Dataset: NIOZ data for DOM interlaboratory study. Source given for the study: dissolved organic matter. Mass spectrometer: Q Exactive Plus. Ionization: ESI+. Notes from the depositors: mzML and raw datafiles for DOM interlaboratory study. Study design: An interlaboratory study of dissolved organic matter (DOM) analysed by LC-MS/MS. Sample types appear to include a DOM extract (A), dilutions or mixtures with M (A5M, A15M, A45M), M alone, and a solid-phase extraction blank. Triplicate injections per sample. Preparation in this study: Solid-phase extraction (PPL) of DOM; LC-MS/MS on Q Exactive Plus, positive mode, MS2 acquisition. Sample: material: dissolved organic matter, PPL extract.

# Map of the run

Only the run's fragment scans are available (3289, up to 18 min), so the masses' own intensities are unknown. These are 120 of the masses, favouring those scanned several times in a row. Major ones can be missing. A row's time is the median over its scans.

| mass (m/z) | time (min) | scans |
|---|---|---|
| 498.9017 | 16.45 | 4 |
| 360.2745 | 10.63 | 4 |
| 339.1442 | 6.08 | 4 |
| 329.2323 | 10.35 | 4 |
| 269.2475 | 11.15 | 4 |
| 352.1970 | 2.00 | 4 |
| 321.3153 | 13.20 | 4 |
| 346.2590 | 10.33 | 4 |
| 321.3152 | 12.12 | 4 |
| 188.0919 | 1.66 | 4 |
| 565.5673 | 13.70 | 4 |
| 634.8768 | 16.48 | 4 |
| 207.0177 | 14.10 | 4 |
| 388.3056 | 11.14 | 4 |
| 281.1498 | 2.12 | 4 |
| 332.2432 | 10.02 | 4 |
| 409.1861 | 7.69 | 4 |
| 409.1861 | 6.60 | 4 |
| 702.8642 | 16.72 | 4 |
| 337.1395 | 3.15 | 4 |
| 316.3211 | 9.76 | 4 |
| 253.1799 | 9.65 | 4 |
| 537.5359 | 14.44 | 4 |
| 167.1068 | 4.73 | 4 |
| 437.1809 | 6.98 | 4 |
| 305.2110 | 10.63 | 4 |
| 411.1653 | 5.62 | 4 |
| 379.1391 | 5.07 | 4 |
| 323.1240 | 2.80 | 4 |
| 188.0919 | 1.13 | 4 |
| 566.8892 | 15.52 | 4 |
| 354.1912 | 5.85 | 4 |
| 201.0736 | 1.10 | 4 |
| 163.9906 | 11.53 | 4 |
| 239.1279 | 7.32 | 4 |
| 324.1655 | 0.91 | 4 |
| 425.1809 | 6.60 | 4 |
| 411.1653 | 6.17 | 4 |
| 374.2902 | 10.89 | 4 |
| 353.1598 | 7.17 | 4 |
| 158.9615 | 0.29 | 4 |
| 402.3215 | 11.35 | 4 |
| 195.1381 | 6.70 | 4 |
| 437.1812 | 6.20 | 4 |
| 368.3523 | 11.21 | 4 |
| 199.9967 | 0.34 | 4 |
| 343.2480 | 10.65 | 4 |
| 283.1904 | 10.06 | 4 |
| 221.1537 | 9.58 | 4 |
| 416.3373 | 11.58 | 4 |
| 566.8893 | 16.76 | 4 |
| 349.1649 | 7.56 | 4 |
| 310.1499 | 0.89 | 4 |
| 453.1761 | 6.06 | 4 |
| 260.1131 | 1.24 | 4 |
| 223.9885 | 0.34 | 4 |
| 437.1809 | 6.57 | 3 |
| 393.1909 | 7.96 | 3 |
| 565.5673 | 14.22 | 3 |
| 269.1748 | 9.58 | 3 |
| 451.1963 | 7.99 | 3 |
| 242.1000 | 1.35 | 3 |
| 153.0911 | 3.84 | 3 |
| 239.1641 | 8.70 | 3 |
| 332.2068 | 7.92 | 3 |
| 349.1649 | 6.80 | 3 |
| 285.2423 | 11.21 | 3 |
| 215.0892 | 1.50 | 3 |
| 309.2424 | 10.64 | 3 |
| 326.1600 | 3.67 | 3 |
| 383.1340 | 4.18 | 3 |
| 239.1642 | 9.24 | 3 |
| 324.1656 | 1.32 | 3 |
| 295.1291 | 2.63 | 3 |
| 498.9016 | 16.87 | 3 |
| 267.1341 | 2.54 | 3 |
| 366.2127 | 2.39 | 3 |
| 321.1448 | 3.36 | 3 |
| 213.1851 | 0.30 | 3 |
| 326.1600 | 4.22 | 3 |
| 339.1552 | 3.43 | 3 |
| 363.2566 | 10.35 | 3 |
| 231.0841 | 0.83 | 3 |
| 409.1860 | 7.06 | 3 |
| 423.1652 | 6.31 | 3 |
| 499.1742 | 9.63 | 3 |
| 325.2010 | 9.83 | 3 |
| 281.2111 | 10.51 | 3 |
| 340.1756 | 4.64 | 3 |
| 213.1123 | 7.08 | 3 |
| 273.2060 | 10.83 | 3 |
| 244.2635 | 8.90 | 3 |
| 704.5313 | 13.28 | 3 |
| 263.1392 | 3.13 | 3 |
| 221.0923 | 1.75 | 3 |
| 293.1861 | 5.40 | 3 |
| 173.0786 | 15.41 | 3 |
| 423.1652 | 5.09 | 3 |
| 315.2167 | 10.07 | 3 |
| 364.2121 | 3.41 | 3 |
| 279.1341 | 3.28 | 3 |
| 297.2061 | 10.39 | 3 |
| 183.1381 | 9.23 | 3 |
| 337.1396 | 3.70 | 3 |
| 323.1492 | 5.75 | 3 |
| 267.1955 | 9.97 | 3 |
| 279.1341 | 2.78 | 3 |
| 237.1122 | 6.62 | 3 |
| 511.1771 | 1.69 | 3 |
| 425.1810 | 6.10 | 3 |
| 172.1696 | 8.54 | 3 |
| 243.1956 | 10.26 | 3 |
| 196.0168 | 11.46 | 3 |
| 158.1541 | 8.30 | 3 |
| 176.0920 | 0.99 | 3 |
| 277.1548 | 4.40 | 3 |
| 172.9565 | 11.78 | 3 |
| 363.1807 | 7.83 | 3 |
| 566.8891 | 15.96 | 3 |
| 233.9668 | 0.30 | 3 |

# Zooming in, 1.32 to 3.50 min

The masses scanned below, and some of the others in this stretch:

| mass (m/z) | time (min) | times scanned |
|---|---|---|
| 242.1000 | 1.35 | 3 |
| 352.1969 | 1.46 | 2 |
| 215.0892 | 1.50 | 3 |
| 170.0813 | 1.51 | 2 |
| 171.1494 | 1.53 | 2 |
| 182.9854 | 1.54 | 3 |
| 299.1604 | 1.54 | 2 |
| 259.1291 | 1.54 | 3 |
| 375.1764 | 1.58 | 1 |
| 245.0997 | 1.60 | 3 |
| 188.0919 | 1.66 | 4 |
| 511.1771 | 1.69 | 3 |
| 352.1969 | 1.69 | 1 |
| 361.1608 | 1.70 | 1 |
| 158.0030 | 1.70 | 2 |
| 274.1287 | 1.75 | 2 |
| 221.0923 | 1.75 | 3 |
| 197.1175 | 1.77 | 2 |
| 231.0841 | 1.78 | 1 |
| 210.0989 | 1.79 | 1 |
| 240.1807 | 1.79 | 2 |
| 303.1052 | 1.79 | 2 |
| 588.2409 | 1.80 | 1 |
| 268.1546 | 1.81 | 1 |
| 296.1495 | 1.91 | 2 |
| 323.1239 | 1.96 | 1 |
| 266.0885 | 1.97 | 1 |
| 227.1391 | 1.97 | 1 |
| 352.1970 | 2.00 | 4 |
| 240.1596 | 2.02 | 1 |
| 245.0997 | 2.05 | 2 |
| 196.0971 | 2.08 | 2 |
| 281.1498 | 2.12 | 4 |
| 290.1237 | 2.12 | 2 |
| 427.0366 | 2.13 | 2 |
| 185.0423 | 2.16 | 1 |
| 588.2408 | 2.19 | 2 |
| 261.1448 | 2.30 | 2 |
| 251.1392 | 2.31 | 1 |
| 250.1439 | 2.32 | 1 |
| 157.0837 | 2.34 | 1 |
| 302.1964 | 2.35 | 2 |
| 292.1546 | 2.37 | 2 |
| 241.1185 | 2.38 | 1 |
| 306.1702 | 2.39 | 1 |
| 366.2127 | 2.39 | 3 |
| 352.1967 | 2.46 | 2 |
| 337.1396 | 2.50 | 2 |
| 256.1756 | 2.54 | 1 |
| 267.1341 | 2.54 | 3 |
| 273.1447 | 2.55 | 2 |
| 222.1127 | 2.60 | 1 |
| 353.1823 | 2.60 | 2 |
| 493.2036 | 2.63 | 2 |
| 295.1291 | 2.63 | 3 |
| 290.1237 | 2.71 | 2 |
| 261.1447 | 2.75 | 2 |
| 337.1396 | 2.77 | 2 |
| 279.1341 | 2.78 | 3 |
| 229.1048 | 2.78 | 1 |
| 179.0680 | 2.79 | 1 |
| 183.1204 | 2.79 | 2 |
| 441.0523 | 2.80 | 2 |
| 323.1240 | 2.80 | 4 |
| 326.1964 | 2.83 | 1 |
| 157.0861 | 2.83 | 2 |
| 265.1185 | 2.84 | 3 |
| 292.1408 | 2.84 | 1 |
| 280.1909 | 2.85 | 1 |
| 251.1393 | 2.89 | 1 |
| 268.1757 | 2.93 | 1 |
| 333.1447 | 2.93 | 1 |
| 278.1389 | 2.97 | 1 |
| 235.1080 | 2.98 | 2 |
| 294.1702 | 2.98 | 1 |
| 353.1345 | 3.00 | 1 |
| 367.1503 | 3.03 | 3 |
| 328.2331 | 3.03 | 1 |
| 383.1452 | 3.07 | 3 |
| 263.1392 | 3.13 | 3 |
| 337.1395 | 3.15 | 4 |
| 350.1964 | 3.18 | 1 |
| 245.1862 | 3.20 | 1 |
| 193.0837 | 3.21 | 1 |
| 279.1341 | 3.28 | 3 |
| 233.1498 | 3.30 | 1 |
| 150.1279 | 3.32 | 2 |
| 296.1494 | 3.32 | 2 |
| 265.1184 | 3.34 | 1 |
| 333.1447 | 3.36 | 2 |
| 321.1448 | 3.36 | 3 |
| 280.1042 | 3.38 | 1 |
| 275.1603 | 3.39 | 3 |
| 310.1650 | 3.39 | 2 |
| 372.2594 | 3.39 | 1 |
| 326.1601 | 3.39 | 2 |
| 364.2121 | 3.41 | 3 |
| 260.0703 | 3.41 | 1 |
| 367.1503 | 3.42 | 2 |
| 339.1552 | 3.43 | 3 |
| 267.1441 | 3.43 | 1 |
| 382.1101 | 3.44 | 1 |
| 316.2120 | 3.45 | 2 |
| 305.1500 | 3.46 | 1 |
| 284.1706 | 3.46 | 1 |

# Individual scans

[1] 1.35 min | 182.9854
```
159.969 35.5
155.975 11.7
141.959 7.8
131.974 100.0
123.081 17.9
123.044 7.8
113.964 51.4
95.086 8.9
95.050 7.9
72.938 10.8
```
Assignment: Reads as iron adduct ion (FeC5H7N2O2+). This scan alone may not settle the call.

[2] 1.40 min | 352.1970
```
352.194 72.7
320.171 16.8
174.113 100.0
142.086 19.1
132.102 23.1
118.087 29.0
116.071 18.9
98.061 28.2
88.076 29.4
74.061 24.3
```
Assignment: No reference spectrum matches. Tentative formulas, best first: C15H30NO8+ 0.78. Assuming C15H30NO8+: assigned ions: 320.171 C14H26NO7+, 174.113 C8H16NO3+. Neutral losses: CH4O to 320.171.

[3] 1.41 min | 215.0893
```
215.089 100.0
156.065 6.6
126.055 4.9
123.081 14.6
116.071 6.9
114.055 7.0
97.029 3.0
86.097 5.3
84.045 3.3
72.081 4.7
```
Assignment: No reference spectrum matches. No confident formula. Fragments with one fitting formula: 84.045 C4H6NO+, 72.081 C4H10N+. Possible markers: 84.045 (glutamate or glutamine fragment).

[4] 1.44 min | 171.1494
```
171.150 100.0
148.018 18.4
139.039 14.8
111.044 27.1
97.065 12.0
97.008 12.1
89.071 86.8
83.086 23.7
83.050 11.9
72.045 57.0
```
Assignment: Likely formula C9H18N2O ([M+H]+, ion C9H19N2O+).
Peak assignments:
  m/z 72.045 C3H6NO+
  m/z 83.050 C5H7O+
  m/z 83.086 C6H11+
  m/z 89.071 C3H9N2O+
  m/z 97.065 C6H9O+
  m/z 171.150 C9H19N2O+ (precursor)

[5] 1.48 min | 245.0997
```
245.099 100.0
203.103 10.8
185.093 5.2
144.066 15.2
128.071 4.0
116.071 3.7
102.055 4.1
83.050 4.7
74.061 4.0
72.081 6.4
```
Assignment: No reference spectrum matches. No confident formula. Fragments with one fitting formula: 128.071 C6H10NO2+, 116.071 C5H10NO2+, 102.055 C4H8NO2+, 83.050 C5H7O+, 74.061 C3H8NO+, 72.081 C4H10N+.

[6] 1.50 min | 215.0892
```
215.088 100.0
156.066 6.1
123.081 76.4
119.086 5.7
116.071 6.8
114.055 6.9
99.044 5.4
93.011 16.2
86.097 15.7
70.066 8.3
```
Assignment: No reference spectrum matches. No confident formula. Fragments with one fitting formula: 156.066 C7H10NO3+, 70.066 C4H8N+.

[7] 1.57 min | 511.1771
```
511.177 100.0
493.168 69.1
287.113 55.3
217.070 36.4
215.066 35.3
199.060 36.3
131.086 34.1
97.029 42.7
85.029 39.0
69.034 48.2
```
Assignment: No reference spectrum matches. No confident formula. Neutral losses: H2O to 493.168. Fragments with one fitting formula: 131.086 C10H11+, 97.029 C5H5O2+, 85.029 C4H5O2+, 69.034 C4H5O+.

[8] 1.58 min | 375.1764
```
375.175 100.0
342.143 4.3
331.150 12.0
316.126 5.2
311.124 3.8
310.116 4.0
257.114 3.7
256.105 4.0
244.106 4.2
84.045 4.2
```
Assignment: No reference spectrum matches. No confident formula. Fragments with one fitting formula: 84.045 C4H6NO+. Possible markers: 84.045 (glutamate or glutamine fragment).

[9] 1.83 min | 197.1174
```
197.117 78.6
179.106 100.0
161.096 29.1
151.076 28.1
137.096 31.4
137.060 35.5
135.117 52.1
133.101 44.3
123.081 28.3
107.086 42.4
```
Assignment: Likely Loliolide, CC1(C)CC(O)CC2(C)OC(=O)C=C12 or a close isomer (C11H16O3, [M+H]+). Likely class: Benzofurans.
Ranked candidates for C11H16O3 [M+H]+:
  40% Loliolide, CC1(C)CC(O)CC2(C)OC(=O)C=C12
  60% none of these
Peak assignments:
  m/z 107.086 C8H11+
  m/z 123.081 C8H11O+
  m/z 133.101 C10H13+
  m/z 135.117 C10H15+
  m/z 137.060 C8H9O2+
  m/z 137.096 C9H13O+
  m/z 151.076 C9H11O2+
  m/z 161.096 C11H13O+
  m/z 179.106 C11H15O2+
  m/z 197.117 C11H17O3+ (precursor)

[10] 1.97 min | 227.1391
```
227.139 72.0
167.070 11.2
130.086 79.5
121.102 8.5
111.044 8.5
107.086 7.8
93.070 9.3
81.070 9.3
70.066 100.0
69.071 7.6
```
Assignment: Tentative composition C11H19N2O3+. The call may need more than this one scan.
Peak assignments:
  m/z 69.071 C5H9+
  m/z 70.066 C4H8N+
  m/z 81.070 C6H9+
  m/z 93.070 C7H9+
  m/z 107.086 C8H11+
  m/z 111.044 C6H7O2+
  m/z 121.102 C9H13+
  m/z 130.086 C6H12NO2+
  m/z 167.070 C9H11O3+
  m/z 227.139 C11H19N2O3+ (precursor)

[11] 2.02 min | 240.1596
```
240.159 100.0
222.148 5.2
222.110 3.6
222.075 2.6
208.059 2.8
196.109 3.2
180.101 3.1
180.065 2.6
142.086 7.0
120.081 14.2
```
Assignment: Tentative composition C13H22NO3+. The call may need more than this one scan.
Peak assignments:
  m/z 120.081 C8H10N+
  m/z 142.086 C7H12NO2+
  m/z 240.159 C13H22NO3+ (precursor)

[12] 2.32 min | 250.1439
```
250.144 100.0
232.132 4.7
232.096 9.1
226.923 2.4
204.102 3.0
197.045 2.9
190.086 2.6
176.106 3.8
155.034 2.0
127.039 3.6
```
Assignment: Tentative composition C14H20NO3+.

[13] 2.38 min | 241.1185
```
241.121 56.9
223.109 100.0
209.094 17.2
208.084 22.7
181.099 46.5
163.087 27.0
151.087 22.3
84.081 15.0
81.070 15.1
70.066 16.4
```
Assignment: Tentative composition C11H17N2O4+. Another ion of the same compound would help confirm this.
Peak assignments:
  m/z 70.066 C4H8N+
  m/z 81.070 C6H9+
  m/z 84.081 C5H10N+
  m/z 151.087 C8H11N2O+
  m/z 163.087 C9H11N2O+
  m/z 181.099 C9H13N2O2+
  m/z 208.084 C10H12N2O3+•
  m/z 223.109 C11H15N2O3+
  m/z 241.121 C11H17N2O4+ (precursor)

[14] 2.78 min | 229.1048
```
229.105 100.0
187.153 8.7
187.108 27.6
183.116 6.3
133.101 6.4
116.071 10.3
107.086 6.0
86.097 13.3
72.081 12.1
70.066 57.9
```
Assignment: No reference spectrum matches. No confident formula. Fragments with one fitting formula: 86.097 C5H12N+, 72.081 C4H10N+, 70.066 C4H8N+. Possible markers: 86.097 (leucine or isoleucine immonium), 70.066 (proline immonium).

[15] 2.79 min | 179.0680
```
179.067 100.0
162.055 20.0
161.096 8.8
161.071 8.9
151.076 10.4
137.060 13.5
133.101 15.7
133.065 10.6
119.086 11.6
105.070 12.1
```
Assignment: Tentative composition C8H12NaO3+.

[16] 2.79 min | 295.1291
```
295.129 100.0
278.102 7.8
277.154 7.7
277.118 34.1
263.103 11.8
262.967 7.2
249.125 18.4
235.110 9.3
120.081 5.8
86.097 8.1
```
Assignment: Likely formula C14H18N2O5 ([M+H]+, ion C14H19N2O5+).
Peak assignments:
  m/z 86.097 C5H12N+
  m/z 120.081 C8H10N+
  m/z 249.125 C13H17N2O3+
  m/z 263.103 C13H15N2O4+
  m/z 278.102 C14H16NO5+
  m/z 295.129 C14H19N2O5+ (precursor)

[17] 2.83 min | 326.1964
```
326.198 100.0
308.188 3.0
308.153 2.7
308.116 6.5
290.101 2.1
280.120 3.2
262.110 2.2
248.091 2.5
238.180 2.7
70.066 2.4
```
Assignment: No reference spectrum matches. No confident formula. Neutral losses: H2O to 308.188. Fragments with one fitting formula: 70.066 C4H8N+. Possible markers: 70.066 (proline immonium).

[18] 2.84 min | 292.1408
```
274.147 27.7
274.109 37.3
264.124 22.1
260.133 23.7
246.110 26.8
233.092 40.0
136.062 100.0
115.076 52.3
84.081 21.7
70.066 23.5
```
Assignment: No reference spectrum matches. Tentative formulas, best first: C13H18N5O3+ 0.58. Top candidate: [M+H]+ of C13H17N5O3. Assuming C13H18N5O3+: fragment formulas: 233.092 C12H13N2O3+, 136.062 C5H6N5+, 115.076 C6H11O2+, 84.081 C5H10N+, 70.066 C4H8N+.

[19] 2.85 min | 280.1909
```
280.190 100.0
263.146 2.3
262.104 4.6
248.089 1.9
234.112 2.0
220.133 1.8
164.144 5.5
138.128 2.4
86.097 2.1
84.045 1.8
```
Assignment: Ion formula C16H26NO3+; adduct and structure open.

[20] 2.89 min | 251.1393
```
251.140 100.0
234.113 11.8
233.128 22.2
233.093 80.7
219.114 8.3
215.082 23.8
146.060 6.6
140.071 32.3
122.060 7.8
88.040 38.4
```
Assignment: Likely formula C13H18N2O3 ([M+H]+, ion C13H19N2O3+).
Ranked candidates for C13H18N2O3 [M+H]+:
  13% Cladosin C (major tautomer), CC(C)=C1NC(=O)C(C(=N)C=CCC(C)O)=C1O
  87% none of these
Peak assignments:
  m/z 88.040 C3H6NO2+
  m/z 122.060 C7H8NO+
  m/z 140.071 C7H10NO2+
  m/z 146.060 C9H8NO+
  m/z 219.114 C12H15N2O2+
  m/z 233.128 C13H17N2O2+
  m/z 234.113 C13H16NO3+
  m/z 251.140 C13H19N2O3+ (precursor)

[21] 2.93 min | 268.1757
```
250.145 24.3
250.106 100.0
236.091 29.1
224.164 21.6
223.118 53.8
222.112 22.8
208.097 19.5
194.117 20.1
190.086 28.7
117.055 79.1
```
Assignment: Tentative composition C11H26NO6+. The call may need more than this one scan.

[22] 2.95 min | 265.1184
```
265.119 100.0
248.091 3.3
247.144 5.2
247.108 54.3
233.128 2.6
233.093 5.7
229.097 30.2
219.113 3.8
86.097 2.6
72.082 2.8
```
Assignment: Likely formula C13H16N2O4 ([M+H]+, ion C13H17N2O4+).
Peak assignments:
  m/z 72.082 C4H10N+
  m/z 86.097 C5H12N+
  m/z 219.113 C12H15N2O2+
  m/z 229.097 C13H13N2O2+
  m/z 233.093 C12H13N2O3+
  m/z 247.108 C13H15N2O3+
  m/z 265.119 C13H17N2O4+ (precursor)

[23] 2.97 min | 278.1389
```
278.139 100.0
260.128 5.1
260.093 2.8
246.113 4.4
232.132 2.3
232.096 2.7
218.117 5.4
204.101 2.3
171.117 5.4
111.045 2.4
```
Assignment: Ion formula C15H20NO4+; adduct and structure open.
Peak assignments:
  m/z 111.045 C6H7O2+
  m/z 171.117 C13H15+
  m/z 246.113 C14H16NO3+
  m/z 260.128 C15H18NO3+
  m/z 278.139 C15H20NO4+ (precursor)

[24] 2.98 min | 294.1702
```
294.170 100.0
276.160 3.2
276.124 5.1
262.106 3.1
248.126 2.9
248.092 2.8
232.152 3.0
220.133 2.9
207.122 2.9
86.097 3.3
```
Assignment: Tentative composition C16H24NO4+.

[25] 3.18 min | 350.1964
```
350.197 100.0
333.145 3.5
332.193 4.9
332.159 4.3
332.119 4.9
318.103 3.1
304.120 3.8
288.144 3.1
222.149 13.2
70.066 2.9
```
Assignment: Tentative composition C19H28NO5+.
Peak assignments:
  m/z 70.066 C4H8N+
  m/z 222.149 C13H20NO2+
  m/z 350.197 C19H28NO5+ (precursor)

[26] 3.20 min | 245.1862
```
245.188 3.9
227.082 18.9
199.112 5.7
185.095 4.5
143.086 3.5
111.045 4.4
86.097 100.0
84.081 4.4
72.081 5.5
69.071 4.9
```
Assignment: Likely formula C12H24N2O3 ([M+H]+, ion C12H25N2O3+). Likely class: Carboxylic acids and derivatives.
Peak assignments:
  m/z 69.071 C5H9+
  m/z 72.081 C4H10N+
  m/z 84.081 C5H10N+
  m/z 86.097 C5H12N+
  m/z 111.045 C6H7O2+
  m/z 245.188 C12H25N2O3+ (precursor)

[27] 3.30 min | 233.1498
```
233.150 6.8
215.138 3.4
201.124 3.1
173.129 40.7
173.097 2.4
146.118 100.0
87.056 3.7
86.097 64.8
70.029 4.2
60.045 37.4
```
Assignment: Likely formula C10H20N2O4 ([M+H]+, ion C10H21N2O4+). Likely class: Carboxylic acids and derivatives.
Ranked candidates for C10H20N2O4 [M+H]+:
  12% CCC(C)C(NC(=O)C(N)CO)C(=O)OC (in silico)
  88% none of these
Peak assignments:
  m/z 60.045 C2H6NO+
  m/z 70.029 C3H4NO+
  m/z 86.097 C5H12N+
  m/z 146.118 C7H16NO2+
  m/z 173.129 C8H17N2O2+
  m/z 233.150 C10H21N2O4+ (precursor)

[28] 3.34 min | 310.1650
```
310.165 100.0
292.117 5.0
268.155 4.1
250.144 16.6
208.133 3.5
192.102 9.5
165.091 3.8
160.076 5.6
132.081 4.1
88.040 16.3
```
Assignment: Ion formula C16H24NO5+; adduct and structure open.
Peak assignments:
  m/z 88.040 C3H6NO2+
  m/z 132.081 C9H10N+
  m/z 160.076 C10H10NO+
  m/z 165.091 C10H13O2+
  m/z 192.102 C11H14NO2+
  m/z 208.133 C12H18NO2+
  m/z 250.144 C14H20NO3+
  m/z 268.155 C14H22NO4+
  m/z 310.165 C16H24NO5+ (precursor)

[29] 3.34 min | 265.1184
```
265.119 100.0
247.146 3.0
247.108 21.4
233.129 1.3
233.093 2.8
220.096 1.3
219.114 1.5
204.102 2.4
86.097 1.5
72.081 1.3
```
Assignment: Ion formula C13H17N2O4+; adduct and structure open.
Peak assignments:
  m/z 72.081 C4H10N+
  m/z 86.097 C5H12N+
  m/z 204.102 C12H14NO2+
  m/z 219.114 C12H15N2O2+
  m/z 233.093 C12H13N2O3+
  m/z 247.108 C13H15N2O3+
  m/z 265.119 C13H17N2O4+ (precursor)

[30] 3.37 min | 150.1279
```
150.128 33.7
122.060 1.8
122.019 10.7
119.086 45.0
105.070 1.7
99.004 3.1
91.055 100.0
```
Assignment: Ion formula C10H16N+; adduct and structure open. Likely class: Benzene and substituted derivatives.
Peak assignments:
  m/z 91.055 C7H7+
  m/z 119.086 C9H11+
  m/z 150.128 C10H16N+ (precursor)

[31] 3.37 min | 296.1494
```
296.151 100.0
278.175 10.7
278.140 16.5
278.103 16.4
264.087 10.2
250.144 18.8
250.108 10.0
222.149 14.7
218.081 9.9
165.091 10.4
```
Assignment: Ion formula C15H22NO5+; adduct and structure open.
Peak assignments:
  m/z 165.091 C10H13O2+
  m/z 218.081 C12H12NO3+
  m/z 250.108 C13H16NO4+
  m/z 250.144 C14H20NO3+
  m/z 278.140 C15H20NO4+
  m/z 296.151 C15H22NO5+ (precursor)

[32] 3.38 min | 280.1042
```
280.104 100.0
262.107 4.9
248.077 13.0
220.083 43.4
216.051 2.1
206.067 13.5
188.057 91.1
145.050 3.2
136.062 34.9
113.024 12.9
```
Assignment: Likely formula C11H13N5O4 ([M+H]+, ion C11H14N5O4+). Likely class: Carboxylic acids and derivatives.
Ranked candidates for C11H13N5O4 [M+H]+:
  17% COC(=O)CC(Nc1ncnc2nc[nH]c12)C(=O)OC (in silico)
  83% none of these
Peak assignments:
  m/z 113.024 C5H5O3+
  m/z 136.062 C5H6N5+
  m/z 188.057 C8H6N5O+
  m/z 206.067 C8H8N5O2+
  m/z 220.083 C9H10N5O2+
  m/z 280.104 C11H14N5O4+ (precursor)

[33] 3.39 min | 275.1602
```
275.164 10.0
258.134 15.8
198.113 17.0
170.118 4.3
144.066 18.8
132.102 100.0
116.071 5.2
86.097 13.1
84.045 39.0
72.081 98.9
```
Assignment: Likely formula C12H22N2O5 ([M+H]+, ion C12H23N2O5+). Likely class: Carboxylic acids and derivatives.
Ranked candidates for C12H22N2O5 [M+H]+:
  14% COC(=O)C(N)CCC(=O)NC(C(=O)OC)C(C)C (in silico)
  86% none of these
Peak assignments:
  m/z 72.081 C4H10N+
  m/z 84.045 C4H6NO+
  m/z 86.097 C5H12N+
  m/z 116.071 C5H10NO2+
  m/z 132.102 C6H14NO2+
  m/z 144.066 C6H10NO3+
  m/z 170.118 C9H16NO2+
  m/z 198.113 C10H16NO3+
  m/z 258.134 C12H20NO5+
  m/z 275.164 C12H23N2O5+ (precursor)

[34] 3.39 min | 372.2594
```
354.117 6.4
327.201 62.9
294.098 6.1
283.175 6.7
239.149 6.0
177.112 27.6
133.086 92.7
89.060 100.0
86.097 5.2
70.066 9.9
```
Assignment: Likely formula C16H34O8 ([M+NH4]+, ion C16H38NO8+). Likely class: Organooxygen compounds.
Ranked candidates for C16H34O8 [M+NH4]+:
  20% CCOCCOCCOCCOCCOCCOCCOCCO
  80% none of these
Peak assignments:
  m/z 89.060 C4H9O2+
  m/z 133.086 C6H13O3+
  m/z 177.112 C8H17O4+

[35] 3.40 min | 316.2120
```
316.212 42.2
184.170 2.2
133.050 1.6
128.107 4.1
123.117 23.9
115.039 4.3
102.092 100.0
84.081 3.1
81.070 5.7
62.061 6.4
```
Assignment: Likely formula C16H29NO5 ([M+H]+, ion C16H30NO5+). Likely class: Fatty Acyls.
Ranked candidates for C16H29NO5 [M+H]+:
  11% COC(=O)CCC(=O)OCCN1C(C)(C)CC(O)CC1(C)C
  3% CC1(C)CC(OC(=O)CCCC(=O)O)CC(C)(C)N1CCO (in silico)
  3% COC(=O)CCC(=O)OC1CC(C)(C)N(CCO)C(C)(C)C1 (in silico)
  83% none of these
Peak assignments:
  m/z 62.061 C2H8NO+
  m/z 81.070 C6H9+
  m/z 102.092 C5H12NO+
  m/z 115.039 C5H7O3+
  m/z 123.117 C9H15+
  m/z 128.107 C7H14NO+
  m/z 316.212 C16H30NO5+ (precursor)

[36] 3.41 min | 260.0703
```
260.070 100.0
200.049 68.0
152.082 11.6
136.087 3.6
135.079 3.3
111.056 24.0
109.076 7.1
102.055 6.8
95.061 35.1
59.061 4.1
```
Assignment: Likely formula C9H13N3O4S ([M+H]+, ion C9H14N3O4S+). Likely class: Carboxylic acids and derivatives.
Peak assignments:
  m/z 59.061 C2H7N2+
  m/z 95.061 C5H7N2+
  m/z 102.055 C4H8NO2+
  m/z 109.076 C6H9N2+
  m/z 111.056 C5H7N2O+
  m/z 136.087 C7H10N3+
  m/z 152.082 C7H10N3O+
  m/z 200.049 C7H10N3O2S+
  m/z 260.070 C9H14N3O4S+ (precursor)

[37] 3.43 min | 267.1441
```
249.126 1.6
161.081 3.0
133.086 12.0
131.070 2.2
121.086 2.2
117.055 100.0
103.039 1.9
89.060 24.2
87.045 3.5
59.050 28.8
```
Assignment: Likely formula C11H22O7 ([M+H]+, ion C11H23O7+). Likely class: Carboxylic acids and derivatives.
Ranked candidates for C11H22O7 [M+H]+:
  26% COC(=O)COCCOCCOCCOCCO
  74% none of these
Peak assignments:
  m/z 59.050 C3H7O+
  m/z 89.060 C4H9O2+
  m/z 117.055 C5H9O3+
  m/z 133.086 C6H13O3+

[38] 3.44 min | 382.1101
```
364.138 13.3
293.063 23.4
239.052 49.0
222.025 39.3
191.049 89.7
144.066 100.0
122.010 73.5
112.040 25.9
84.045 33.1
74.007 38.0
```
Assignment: Likely formula C13H23N3O6S2 ([M+H]+, ion C13H24N3O6S2+). Likely class: Carboxylic acids and derivatives.
Peak assignments:
  m/z 74.007 C2H4NS+
  m/z 84.045 C4H6NO+
  m/z 112.040 C5H6NO2+
  m/z 144.066 C6H10NO3+
  m/z 191.049 C6H11N2O3S+
  m/z 222.025 C7H12NO3S2+
  m/z 239.052 C7H15N2O3S2+
  m/z 293.063 C10H17N2O4S2+

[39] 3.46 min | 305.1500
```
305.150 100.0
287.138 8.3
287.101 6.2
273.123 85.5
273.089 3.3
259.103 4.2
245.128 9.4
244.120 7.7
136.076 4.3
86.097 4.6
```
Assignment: Likely formula C16H20N2O4 ([M+H]+, ion C16H21N2O4+).
Ranked candidates for C16H20N2O4 [M+H]+:
  27% Tomaymycin, CC=C1CC2C(OC)Nc3cc(O)c(OC)cc3C(=O)N2C1
  73% none of these
Peak assignments:
  m/z 86.097 C5H12N+
  m/z 136.076 C8H10NO+
  m/z 273.123 C15H17N2O3+
  m/z 305.150 C16H21N2O4+ (precursor)

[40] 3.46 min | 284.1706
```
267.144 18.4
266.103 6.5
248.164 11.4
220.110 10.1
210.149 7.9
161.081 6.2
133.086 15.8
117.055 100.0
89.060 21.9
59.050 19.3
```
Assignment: Comes out with scan 37, and together they fit one molecule, C11H22O7, as [M+H]+ there and [M+NH4]+ here. That would make the ion C11H26NO7+.
Ranked candidates for C11H22O7 [M+NH4]+:
  19% COC(=O)COCCOCCOCCOCCO
  81% none of these
Peak assignments:
  m/z 59.050 C3H7O+
  m/z 89.060 C4H9O2+
  m/z 117.055 C5H9O3+
  m/z 133.086 C6H13O3+
  m/z 267.144 C11H23O7+

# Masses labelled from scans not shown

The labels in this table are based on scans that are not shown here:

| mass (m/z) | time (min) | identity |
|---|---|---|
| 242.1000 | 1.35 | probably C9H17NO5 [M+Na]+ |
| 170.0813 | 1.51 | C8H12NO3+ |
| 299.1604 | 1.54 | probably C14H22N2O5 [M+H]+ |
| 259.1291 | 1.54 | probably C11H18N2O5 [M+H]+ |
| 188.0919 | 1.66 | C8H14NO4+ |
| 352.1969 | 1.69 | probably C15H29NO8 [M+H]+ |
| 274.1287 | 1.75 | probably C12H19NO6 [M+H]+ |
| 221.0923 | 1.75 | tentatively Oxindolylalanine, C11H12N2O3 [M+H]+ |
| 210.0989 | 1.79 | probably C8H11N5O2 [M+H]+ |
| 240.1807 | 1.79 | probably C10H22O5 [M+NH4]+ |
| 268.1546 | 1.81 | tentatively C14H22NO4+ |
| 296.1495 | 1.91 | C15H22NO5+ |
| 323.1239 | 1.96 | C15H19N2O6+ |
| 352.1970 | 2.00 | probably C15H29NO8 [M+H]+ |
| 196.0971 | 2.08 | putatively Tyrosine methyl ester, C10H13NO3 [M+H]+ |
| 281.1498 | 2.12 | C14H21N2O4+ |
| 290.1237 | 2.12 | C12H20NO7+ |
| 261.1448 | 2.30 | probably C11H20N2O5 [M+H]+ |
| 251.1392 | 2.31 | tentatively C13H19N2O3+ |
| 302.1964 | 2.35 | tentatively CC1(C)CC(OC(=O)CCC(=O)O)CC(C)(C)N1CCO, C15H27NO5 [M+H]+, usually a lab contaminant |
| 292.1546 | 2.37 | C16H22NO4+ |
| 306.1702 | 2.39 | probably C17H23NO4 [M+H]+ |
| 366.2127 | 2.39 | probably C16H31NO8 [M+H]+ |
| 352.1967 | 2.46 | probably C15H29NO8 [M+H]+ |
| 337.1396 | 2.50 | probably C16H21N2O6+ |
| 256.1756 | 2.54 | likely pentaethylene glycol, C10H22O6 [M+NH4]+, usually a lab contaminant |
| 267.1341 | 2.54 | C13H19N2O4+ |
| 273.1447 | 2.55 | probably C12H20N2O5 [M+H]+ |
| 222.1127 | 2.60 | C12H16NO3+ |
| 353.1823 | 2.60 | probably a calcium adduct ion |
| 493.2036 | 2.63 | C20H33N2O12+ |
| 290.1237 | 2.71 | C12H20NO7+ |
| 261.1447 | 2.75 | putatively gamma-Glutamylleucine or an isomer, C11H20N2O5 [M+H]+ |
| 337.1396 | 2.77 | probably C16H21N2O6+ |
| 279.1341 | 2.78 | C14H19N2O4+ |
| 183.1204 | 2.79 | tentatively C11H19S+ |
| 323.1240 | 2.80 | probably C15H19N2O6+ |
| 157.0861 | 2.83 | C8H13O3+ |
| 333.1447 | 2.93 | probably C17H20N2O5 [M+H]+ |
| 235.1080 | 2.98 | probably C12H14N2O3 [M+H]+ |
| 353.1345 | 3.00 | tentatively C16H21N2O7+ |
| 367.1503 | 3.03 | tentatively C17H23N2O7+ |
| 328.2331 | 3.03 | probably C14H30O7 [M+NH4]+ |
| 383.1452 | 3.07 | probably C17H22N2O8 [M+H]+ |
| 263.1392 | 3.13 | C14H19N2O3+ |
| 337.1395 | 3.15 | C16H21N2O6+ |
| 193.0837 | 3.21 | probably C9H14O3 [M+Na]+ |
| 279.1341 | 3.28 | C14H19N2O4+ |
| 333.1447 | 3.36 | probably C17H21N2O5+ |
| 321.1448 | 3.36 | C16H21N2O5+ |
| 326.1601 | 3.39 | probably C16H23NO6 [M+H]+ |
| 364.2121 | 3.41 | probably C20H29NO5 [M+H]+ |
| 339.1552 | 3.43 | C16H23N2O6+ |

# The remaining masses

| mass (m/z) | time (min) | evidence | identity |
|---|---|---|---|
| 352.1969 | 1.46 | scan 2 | unknown |
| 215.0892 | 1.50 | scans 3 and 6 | unknown |
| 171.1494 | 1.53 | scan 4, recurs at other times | probably C9H18N2O [M+H]+ (perhaps background, or a peak's tail) |
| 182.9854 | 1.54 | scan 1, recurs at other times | probably an iron adduct ion (perhaps background, or a peak's tail) |
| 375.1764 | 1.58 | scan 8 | unknown |
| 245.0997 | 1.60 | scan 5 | unknown |
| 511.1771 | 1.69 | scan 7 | unknown |
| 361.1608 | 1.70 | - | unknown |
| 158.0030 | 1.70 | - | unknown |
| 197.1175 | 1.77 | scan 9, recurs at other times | likely Loliolide or an isomer, C11H16O3 [M+H]+ (perhaps background, or a peak's tail) |
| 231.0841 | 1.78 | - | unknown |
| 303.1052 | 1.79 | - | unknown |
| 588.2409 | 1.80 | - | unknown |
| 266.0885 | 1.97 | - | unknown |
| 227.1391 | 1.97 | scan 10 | tentatively C11H19N2O3+ |
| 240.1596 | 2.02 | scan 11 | tentatively C13H22NO3+ |
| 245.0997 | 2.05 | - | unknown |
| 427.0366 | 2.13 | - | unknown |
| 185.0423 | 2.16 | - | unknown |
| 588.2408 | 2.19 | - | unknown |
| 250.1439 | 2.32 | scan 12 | tentatively C14H20NO3+ |
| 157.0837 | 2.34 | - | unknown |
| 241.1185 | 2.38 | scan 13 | tentatively C11H17N2O4+ |
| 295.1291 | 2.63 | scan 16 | probably C14H18N2O5 [M+H]+ |
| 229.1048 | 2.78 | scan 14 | unknown |
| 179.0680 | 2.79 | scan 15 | tentatively C8H12NaO3+ |
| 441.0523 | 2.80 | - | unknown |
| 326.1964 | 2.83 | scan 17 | unknown |
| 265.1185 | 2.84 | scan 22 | probably C13H16N2O4 [M+H]+ |
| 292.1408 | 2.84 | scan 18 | unknown |
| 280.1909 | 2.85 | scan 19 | probably C16H26NO3+ |
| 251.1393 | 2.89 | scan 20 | probably C13H18N2O3 [M+H]+ |
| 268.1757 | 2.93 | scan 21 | tentatively C11H26NO6+ |
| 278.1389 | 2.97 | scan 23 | C15H20NO4+ |
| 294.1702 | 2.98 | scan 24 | tentatively C16H24NO4+ |
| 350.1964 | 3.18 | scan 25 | tentatively C19H28NO5+ |
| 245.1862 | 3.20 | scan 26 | probably C12H24N2O3 [M+H]+ |
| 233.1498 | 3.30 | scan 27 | probably C10H20N2O4 [M+H]+ |
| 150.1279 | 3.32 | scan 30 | C10H16N+ |
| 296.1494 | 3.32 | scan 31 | C15H22NO5+ |
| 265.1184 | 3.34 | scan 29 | C13H17N2O4+ |
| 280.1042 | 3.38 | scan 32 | probably C11H13N5O4 [M+H]+ |
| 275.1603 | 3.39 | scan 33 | probably C12H22N2O5 [M+H]+ |
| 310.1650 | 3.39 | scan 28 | C16H24NO5+ |
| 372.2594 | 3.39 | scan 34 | probably C16H34O8 [M+NH4]+ |
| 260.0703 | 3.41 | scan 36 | probably C9H13N3O4S [M+H]+ |
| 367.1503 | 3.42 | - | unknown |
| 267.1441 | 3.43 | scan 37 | probably C11H22O7 [M+H]+ |
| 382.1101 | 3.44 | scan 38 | probably C13H23N3O6S2 [M+H]+ |
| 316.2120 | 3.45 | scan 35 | probably C16H29NO5 [M+H]+ |
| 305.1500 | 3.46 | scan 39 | probably C16H20N2O4 [M+H]+ |
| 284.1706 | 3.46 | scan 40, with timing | probably [M+NH4]+ of the molecule that gives 267.1441 (C11H22O7) |

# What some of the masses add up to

- At 3.43 min, 2 masses probably come from one molecule, C11H22O7: 267.1441 [M+H]+ and 284.1706 [M+NH4]+.